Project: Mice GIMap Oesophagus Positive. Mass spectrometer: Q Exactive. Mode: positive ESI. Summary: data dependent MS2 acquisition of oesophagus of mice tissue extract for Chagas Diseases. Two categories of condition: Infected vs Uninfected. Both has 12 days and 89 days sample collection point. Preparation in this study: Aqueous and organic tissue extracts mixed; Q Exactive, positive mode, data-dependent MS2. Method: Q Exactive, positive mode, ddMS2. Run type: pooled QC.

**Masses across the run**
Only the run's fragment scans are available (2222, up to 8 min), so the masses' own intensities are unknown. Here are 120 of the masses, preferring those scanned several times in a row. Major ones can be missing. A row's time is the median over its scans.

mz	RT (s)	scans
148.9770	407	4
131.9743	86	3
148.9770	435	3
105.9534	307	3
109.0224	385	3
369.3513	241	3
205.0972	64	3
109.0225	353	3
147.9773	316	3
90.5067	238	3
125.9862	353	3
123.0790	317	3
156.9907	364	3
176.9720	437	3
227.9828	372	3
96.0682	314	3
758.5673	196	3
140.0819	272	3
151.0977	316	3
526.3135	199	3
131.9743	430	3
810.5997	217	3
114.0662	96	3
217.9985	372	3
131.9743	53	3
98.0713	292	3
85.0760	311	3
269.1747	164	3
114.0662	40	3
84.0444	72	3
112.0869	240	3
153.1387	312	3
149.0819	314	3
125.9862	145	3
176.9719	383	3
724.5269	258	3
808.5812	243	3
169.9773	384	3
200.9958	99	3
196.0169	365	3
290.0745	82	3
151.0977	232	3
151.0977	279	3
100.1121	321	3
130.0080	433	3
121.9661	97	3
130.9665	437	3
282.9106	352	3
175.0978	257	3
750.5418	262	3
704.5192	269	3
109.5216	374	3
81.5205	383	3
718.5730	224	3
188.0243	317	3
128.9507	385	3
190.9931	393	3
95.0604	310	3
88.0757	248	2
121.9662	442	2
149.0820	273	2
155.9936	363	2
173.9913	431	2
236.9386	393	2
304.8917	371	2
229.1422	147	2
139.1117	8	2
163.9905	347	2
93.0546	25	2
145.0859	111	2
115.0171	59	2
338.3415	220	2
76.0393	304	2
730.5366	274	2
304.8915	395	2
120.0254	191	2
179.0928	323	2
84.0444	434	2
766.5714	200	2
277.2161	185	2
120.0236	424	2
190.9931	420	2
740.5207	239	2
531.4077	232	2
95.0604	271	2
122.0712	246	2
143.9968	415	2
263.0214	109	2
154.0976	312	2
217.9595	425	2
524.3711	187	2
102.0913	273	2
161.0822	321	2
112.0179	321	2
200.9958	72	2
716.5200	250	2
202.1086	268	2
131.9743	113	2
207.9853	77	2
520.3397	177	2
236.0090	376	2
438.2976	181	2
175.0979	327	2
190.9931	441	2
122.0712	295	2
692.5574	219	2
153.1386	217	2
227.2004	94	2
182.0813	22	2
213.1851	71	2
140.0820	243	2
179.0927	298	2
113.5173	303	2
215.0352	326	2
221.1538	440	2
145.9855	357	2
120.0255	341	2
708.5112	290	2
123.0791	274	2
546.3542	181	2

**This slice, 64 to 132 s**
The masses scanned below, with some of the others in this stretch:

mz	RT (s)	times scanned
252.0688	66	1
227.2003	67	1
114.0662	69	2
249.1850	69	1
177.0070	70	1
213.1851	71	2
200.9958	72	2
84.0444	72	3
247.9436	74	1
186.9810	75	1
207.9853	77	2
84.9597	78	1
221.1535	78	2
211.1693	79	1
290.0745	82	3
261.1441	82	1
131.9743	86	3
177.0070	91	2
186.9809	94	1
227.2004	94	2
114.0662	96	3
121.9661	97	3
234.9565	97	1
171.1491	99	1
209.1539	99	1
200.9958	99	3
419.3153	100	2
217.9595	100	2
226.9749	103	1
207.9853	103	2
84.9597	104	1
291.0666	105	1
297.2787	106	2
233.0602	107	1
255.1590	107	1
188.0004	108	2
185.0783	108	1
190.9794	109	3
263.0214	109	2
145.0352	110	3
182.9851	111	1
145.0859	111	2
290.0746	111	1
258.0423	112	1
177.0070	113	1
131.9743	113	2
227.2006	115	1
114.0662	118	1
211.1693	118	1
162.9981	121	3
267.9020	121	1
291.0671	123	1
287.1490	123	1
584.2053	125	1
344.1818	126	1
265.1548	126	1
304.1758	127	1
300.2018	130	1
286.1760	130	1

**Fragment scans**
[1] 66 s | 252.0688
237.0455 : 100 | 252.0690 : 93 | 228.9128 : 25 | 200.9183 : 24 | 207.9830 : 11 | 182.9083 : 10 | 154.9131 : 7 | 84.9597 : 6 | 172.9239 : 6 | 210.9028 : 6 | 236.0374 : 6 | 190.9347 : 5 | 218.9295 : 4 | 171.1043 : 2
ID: C12H14NO3S+; most likely C12H13NO3S as [M+H]+. No structure assigned.
Assigned peaks:
252.0690 precursor
237.0455 C11H11NO3S+•
236.0374 C11H10NO3S+
Chance of each structure for C12H13NO3S [M+H]+:
Dansyl acid, CN(C)c1cccc2c(S(=O)(=O)O)cccc12 0.50
5-(dimethylamino)-2-naphthalenesulfonic acid, CN(C)c1cccc2cc(S(=O)(=O)O)ccc12 0.12
6-(dimethylamino)naphthalene-2-sulfonic acid, CN(C)c1ccc2cc(S(=O)(=O)O)ccc2c1 0.03
something else 0.35

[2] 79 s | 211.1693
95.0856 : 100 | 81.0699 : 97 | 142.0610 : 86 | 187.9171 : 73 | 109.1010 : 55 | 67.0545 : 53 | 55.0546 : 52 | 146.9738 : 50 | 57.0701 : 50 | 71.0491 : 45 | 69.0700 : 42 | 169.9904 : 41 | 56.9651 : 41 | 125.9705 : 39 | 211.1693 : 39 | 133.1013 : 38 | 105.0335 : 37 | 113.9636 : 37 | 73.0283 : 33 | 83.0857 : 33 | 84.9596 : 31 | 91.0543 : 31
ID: Ion formula C13H23O2+; adduct and structure open.
Assigned peaks:
211.1693 precursor
133.1013 C10H13+
109.1010 C8H13+
95.0856 C7H11+
91.0543 C7H7+
83.0857 C6H11+
81.0699 C6H9+
73.0283 C3H5O2+
71.0491 C4H7O+
69.0700 C5H9+
67.0545 C5H7+
57.0701 C4H9+
55.0546 C4H7+

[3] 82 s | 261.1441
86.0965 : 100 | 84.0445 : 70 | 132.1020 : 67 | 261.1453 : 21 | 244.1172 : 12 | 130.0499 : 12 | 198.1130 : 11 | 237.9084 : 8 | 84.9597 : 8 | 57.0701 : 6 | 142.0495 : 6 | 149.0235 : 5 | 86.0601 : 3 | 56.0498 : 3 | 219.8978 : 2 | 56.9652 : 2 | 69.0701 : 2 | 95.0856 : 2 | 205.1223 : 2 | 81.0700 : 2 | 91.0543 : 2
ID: C11H20N2O5, seen as [M+H]+. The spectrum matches gamma-Glutamylleucine, NC(CCC(O)=NC(CC(C)C)C(=O)O)C(=O)O (MSI level 2). Stereochemistry is not determined.
Assigned peaks:
261.1453 precursor
244.1172 C11H18NO5+
198.1130 C10H16NO3+
142.0495 C6H8NO3+
132.1020 C6H14NO2+
130.0499 C5H8NO3+
86.0965 C5H12N+
86.0601 C4H8NO+
84.0445 C4H6NO+
56.0498 C3H6N+

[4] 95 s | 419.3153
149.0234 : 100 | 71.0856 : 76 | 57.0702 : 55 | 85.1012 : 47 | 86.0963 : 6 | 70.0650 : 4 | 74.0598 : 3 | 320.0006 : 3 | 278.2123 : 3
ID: Best formula C26H42O4 as [M+H]+; not identified further.
Assigned peaks:
149.0234 C8H5O3+
85.1012 C6H13+
71.0856 C5H11+
57.0702 C4H9+

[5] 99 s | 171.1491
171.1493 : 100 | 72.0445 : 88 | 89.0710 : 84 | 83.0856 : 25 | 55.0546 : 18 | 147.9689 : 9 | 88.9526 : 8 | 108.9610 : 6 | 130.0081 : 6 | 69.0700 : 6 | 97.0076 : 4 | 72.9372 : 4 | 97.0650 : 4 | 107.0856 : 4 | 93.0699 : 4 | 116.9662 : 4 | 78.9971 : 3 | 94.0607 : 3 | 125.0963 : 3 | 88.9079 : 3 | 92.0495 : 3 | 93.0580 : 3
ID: C9H19N2O+; most likely C9H18N2O as [M+H]+. No structure assigned.
Assigned peaks:
171.1493 precursor
107.0856 C8H11+
97.0650 C6H9O+
93.0699 C7H9+
89.0710 C3H9N2O+
83.0856 C6H11+
72.0445 C3H6NO+
69.0700 C5H9+
55.0546 C4H7+
Chance of each structure for C9H18N2O [M+H]+:
3-Cyclohexyl-1,1-dimethylurea, CN(C)C(=O)NC1CCCCC1 0.32
something else 0.68

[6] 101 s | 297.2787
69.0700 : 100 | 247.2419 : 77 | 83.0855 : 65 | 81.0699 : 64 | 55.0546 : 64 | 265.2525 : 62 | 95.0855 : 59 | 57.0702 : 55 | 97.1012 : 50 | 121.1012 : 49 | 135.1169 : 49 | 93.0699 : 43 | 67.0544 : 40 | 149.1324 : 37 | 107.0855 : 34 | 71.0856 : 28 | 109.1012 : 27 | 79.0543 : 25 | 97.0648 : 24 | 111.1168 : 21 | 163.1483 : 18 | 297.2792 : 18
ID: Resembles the [M+H]+ spectrum of Methyl 12-hydroxyoctadecanoate (CCCCCCC(O)CCCCCCCCCCC(=O)OC, m/z 315.2894); the precursor differs by -H2O. That gives C19H37O2+. Suggests water lost: an anhydro form, or an in-source dehydration ion of the same compound.
Assigned peaks:
297.2792 precursor
265.2525 C18H33O+
247.2419 C18H31+
163.1483 C12H19+
149.1324 C11H17+
135.1169 C10H15+
121.1012 C9H13+
111.1168 C8H15+
109.1012 C8H13+
107.0855 C8H11+
97.1012 C7H13+
97.0648 C6H9O+
95.0855 C7H11+
93.0699 C7H9+
83.0855 C6H11+
81.0699 C6H9+
79.0543 C6H7+
71.0856 C5H11+
69.0700 C5H9+
67.0544 C5H7+
57.0702 C4H9+
55.0546 C4H7+

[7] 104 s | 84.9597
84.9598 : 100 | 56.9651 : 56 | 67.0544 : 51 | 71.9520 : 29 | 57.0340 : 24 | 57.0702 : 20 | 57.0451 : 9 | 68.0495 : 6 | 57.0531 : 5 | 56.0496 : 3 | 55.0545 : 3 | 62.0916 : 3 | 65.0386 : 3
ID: Losses from the precursor: CO to 56.9651. No confident formula. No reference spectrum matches.

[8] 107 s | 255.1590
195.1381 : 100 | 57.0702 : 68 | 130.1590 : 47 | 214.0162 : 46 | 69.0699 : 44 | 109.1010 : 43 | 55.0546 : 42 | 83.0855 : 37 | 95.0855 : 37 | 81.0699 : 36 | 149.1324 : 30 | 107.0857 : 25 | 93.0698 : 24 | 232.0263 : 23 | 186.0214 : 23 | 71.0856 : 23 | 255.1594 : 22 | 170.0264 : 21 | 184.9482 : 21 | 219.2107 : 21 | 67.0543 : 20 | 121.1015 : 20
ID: Ion formula C14H23O4+; adduct and structure open.
Assigned peaks:
255.1594 precursor
195.1381 C12H19O2+
149.1324 C11H17+
121.1015 C9H13+
109.1010 C8H13+
107.0857 C8H11+
95.0855 C7H11+
93.0698 C7H9+
83.0855 C6H11+
81.0699 C6H9+
71.0856 C5H11+
69.0699 C5H9+
67.0543 C5H7+
57.0702 C4H9+
55.0546 C4H7+

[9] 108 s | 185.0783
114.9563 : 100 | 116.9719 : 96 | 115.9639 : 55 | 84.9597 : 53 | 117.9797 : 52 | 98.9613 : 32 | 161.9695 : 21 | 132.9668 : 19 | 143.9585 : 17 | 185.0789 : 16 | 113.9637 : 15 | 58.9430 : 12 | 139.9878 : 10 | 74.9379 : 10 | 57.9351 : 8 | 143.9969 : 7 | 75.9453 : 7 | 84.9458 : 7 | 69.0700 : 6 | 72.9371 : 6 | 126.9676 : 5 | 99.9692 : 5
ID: Tentative composition C7H14NaO4+. A better scan would help confirm this. Some main peaks are unassigned, so the spectrum may be mixed.

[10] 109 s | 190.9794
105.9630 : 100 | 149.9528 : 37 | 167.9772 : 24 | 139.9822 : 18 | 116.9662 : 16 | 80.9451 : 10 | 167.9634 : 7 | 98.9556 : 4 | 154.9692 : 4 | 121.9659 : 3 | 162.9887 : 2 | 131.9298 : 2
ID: Reads as inorganic or metal-containing ion.

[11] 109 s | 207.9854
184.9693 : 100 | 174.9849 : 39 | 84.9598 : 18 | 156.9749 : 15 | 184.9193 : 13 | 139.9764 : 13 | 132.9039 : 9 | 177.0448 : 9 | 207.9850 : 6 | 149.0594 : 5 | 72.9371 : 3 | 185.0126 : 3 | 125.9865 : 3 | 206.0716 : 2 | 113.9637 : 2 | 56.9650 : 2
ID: Reads as inorganic or metal-containing ion.

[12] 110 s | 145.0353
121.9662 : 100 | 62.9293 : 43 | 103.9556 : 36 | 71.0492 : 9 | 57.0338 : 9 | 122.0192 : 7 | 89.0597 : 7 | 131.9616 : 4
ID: By mass alone: 71.0492 C4H7O+. No confident formula. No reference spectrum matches.

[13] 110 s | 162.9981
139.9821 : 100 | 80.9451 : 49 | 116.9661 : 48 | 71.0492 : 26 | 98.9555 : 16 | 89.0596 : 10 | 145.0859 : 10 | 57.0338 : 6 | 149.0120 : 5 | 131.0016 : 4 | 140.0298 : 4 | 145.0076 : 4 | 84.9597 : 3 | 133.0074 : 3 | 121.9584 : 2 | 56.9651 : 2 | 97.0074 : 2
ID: Reads as inorganic or metal-containing ion. A better scan would help confirm this.

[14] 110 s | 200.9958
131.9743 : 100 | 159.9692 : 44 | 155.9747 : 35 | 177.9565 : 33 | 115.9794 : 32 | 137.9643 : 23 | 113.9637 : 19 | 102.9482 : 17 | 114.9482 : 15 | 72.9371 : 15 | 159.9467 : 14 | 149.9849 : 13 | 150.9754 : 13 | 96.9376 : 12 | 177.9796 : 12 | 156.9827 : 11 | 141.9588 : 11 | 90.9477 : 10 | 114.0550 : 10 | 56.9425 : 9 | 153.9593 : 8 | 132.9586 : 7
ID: Reads as inorganic or metal-containing ion.

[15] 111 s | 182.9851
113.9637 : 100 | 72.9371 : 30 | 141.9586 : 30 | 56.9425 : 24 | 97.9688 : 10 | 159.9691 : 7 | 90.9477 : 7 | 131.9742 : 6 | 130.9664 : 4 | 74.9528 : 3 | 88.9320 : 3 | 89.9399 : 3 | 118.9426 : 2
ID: Reads as inorganic or metal-containing ion.

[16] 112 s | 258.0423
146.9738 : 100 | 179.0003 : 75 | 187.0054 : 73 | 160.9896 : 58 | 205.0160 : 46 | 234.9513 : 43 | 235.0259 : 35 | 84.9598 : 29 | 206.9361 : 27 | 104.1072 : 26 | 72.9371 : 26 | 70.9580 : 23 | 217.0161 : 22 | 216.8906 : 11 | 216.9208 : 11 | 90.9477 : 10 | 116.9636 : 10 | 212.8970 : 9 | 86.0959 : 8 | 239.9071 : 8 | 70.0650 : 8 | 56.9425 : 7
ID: Reads as iron adduct ion (FeC9H16NO4+).

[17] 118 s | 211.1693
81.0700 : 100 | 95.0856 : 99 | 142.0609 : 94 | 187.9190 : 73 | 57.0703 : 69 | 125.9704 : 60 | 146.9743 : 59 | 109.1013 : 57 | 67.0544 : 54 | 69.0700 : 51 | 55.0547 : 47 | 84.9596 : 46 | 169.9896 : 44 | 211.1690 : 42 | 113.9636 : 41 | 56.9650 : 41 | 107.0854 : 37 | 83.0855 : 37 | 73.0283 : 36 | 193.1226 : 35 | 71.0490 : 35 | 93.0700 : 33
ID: Ion formula C13H23O2+; adduct and structure open.
Assigned peaks:
211.1690 precursor
109.1013 C8H13+
107.0854 C8H11+
95.0856 C7H11+
93.0700 C7H9+
83.0855 C6H11+
81.0700 C6H9+
73.0283 C3H5O2+
71.0490 C4H7O+
69.0700 C5H9+
67.0544 C5H7+
57.0703 C4H9+
55.0547 C4H7+

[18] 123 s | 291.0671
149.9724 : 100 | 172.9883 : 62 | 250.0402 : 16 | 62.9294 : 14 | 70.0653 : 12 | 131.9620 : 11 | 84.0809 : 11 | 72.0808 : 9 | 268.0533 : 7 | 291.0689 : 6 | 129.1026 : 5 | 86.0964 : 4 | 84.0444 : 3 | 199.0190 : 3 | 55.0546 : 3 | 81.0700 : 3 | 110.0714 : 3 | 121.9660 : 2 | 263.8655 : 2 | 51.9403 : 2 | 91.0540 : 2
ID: By mass alone: 84.0809 C5H10N+, 72.0808 C4H10N+, 70.0653 C4H8N+. No confident formula. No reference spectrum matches.

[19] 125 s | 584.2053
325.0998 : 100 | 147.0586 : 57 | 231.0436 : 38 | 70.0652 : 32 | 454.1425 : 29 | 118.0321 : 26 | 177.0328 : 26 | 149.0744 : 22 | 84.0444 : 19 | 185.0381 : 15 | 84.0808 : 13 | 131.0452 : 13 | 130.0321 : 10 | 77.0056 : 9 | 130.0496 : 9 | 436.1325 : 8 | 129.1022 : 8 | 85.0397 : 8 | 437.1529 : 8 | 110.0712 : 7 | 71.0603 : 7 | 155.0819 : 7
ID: C21H38N5O10S2+; most likely C21H37N5O10S2 as [M+H]+. No structure assigned.
Assigned peaks:
454.1425 C15H28N5O7S2+
437.1529 C16H29N4O6S2+
436.1325 C15H26N5O6S2+
155.0819 C7H11N2O2+
149.0744 C5H13N2OS+
147.0586 C5H11N2OS+
131.0452 C4H7N2O3+
130.0496 C5H8NO3+
130.0321 C5H8NOS+
129.1022 C6H13N2O+
118.0321 C4H8NOS+
110.0712 C5H8N3+
85.0397 C3H5N2O+
84.0808 C5H10N+
84.0444 C4H6NO+
77.0056 C2H5OS+
71.0603 C3H7N2+
70.0652 C4H8N+
Chance of each structure for C21H37N5O10S2 [M+H]+:
CC(C)(CO)C(O)C(=O)NCCC(=O)NCCSSCC(NC(=O)CCC(N)C(=O)O)C(=O)NCC(=O)O (in silico) 0.23
something else 0.77

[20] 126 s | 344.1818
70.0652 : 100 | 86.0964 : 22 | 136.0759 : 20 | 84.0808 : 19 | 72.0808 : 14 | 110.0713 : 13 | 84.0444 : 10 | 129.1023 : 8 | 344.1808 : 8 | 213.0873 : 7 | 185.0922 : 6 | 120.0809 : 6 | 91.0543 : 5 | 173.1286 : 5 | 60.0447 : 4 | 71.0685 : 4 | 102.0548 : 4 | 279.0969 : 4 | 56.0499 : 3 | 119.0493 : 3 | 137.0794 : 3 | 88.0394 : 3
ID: C15H26N3O6+; most likely C15H25N3O6 as [M+H]+. No structure assigned.
Assigned peaks:
344.1808 precursor
213.0873 C9H13N2O4+
185.0922 C8H13N2O3+
173.1286 C8H17N2O2+
136.0759 C8H10NO+
129.1023 C6H13N2O+
120.0809 C8H10N+
110.0713 C5H8N3+
91.0543 C7H7+
86.0964 C5H12N+
84.0808 C5H10N+
84.0444 C4H6NO+
72.0808 C4H10N+
70.0652 C4H8N+
60.0447 C2H6NO+
Chance of each structure for C15H25N3O6 [M+H]+:
Pro-Asp-Ile, CCC(C)C(NC(=O)C(CC(=O)O)NC(=O)C1CCCN1)C(=O)O 0.20
Ile-Pro-Asp, CCC(C)C(N)C(=O)N1CCCC1C(=O)NC(CC(=O)O)C(=O)O 0.04
something else 0.76

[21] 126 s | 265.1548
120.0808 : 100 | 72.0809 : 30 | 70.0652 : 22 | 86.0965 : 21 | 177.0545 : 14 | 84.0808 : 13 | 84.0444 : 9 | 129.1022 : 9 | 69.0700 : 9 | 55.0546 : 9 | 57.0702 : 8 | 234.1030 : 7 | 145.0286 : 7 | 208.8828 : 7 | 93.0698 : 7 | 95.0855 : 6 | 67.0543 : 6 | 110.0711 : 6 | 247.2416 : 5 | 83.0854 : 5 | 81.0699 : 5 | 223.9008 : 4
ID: Ion formula C14H21N2O3+; adduct and structure open. Likely class: Carboxylic acids and derivatives.
Assigned peaks:
177.0545 C10H9O3+
145.0286 C9H5O2+
129.1022 C6H13N2O+
120.0808 C8H10N+
95.0855 C7H11+
93.0698 C7H9+
86.0965 C5H12N+
84.0808 C5H10N+
84.0444 C4H6NO+
83.0854 C6H11+
81.0699 C6H9+
72.0809 C4H10N+
70.0652 C4H8N+
69.0700 C5H9+
67.0543 C5H7+
57.0702 C4H9+
55.0546 C4H7+

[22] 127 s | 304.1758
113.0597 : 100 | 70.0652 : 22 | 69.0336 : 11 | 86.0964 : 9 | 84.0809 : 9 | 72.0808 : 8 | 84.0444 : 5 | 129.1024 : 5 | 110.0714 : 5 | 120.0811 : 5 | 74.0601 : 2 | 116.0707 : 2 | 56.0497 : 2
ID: Ion formula C14H26NO6+; adduct and structure open. Likely class: Carboxylic acids and derivatives.
Assigned peaks:
113.0597 C6H9O2+
69.0336 C4H5O+

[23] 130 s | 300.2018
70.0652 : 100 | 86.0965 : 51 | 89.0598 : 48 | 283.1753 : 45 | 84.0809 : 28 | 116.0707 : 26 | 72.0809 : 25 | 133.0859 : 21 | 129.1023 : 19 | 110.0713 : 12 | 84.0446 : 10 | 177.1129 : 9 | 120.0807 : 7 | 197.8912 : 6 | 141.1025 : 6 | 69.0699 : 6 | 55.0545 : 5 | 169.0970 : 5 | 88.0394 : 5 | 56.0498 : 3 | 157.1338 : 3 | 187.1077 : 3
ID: Tentative composition C12H30NO7+. This ion alone may not settle the call.
Assigned peaks:
283.1753 C12H27O7+
133.0859 C6H13O3+
89.0598 C4H9O2+
69.0699 C5H9+
55.0545 C4H7+

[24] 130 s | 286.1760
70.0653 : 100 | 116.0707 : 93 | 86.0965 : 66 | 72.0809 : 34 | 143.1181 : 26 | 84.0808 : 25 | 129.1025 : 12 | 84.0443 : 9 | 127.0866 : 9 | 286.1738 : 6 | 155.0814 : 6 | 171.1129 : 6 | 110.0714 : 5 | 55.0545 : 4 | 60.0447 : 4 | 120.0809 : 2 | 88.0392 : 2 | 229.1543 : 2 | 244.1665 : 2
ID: C13H24N3O4+; most likely C13H23N3O4 as [M+H]+. No structure assigned.
Assigned peaks:
286.1738 precursor
171.1129 C8H15N2O2+
155.0814 C7H11N2O2+
143.1181 C7H15N2O+
129.1025 C6H13N2O+
127.0866 C6H11N2O+
116.0707 C5H10NO2+
110.0714 C5H8N3+
86.0965 C5H12N+
84.0808 C5H10N+
84.0443 C4H6NO+
72.0809 C4H10N+
70.0653 C4H8N+
55.0545 C4H7+
Chance of each structure for C13H23N3O4 [M+H]+:
Gly-Pro-Ile, CCC(C)C(NC(=O)C1CCCN1C(=O)CN)C(=O)O 0.15
Gly-Pro-Leu, CC(C)CC(NC(=O)C1CCCN1C(=O)CN)C(=O)O 0.10
something else 0.75

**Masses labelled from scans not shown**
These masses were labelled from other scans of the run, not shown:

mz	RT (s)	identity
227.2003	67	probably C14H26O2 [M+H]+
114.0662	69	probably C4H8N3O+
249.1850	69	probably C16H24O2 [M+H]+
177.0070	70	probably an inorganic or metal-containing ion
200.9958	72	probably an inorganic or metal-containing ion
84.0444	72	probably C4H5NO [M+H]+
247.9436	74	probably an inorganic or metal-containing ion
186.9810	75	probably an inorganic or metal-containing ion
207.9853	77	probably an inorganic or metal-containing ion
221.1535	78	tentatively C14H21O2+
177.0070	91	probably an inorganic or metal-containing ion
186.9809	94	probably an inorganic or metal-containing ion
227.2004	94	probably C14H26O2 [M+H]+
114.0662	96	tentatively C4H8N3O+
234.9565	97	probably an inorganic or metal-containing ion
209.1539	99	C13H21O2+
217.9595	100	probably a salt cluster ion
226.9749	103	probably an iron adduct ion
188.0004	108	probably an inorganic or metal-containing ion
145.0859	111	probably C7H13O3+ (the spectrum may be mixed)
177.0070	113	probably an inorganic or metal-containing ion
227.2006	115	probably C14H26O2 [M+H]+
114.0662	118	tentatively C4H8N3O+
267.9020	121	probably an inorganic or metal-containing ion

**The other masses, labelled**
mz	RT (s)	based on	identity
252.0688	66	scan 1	probably C12H13NO3S [M+H]+
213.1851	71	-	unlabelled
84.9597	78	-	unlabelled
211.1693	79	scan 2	C13H23O2+
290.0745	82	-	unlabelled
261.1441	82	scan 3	putatively gamma-Glutamylleucine or an isomer, C11H20N2O5 [M+H]+
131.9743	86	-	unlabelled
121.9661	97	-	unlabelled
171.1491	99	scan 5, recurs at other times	probably C9H18N2O [M+H]+ (perhaps background, or a peak's tail)
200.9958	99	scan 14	probably an inorganic or metal-containing ion
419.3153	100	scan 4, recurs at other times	probably C26H42O4 [M+H]+ (perhaps background, or a peak's tail)
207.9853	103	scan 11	probably an inorganic or metal-containing ion
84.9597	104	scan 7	unlabelled
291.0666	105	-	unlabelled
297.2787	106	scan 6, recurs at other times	C19H37O2+ (perhaps background, or a peak's tail)
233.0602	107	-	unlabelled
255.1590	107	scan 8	C14H23O4+
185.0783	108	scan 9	tentatively C7H14NaO4+ (the spectrum may be mixed)
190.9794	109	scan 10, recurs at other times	probably an inorganic or metal-containing ion (perhaps background, or a peak's tail)
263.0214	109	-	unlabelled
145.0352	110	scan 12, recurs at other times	unlabelled (perhaps background, or a peak's tail)
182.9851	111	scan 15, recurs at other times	probably an inorganic or metal-containing ion (perhaps background, or a peak's tail)
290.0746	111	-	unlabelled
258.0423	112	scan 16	probably an iron adduct ion
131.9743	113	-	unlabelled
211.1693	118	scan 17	C13H23O2+
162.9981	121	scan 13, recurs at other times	probably an inorganic or metal-containing ion (perhaps background, or a peak's tail)
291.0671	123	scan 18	unlabelled
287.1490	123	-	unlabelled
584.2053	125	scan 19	probably C21H37N5O10S2 [M+H]+
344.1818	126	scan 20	probably C15H25N3O6 [M+H]+
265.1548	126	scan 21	C14H21N2O3+
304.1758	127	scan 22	C14H26NO6+
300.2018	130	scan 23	tentatively C12H30NO7+
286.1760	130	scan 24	probably C13H23N3O4 [M+H]+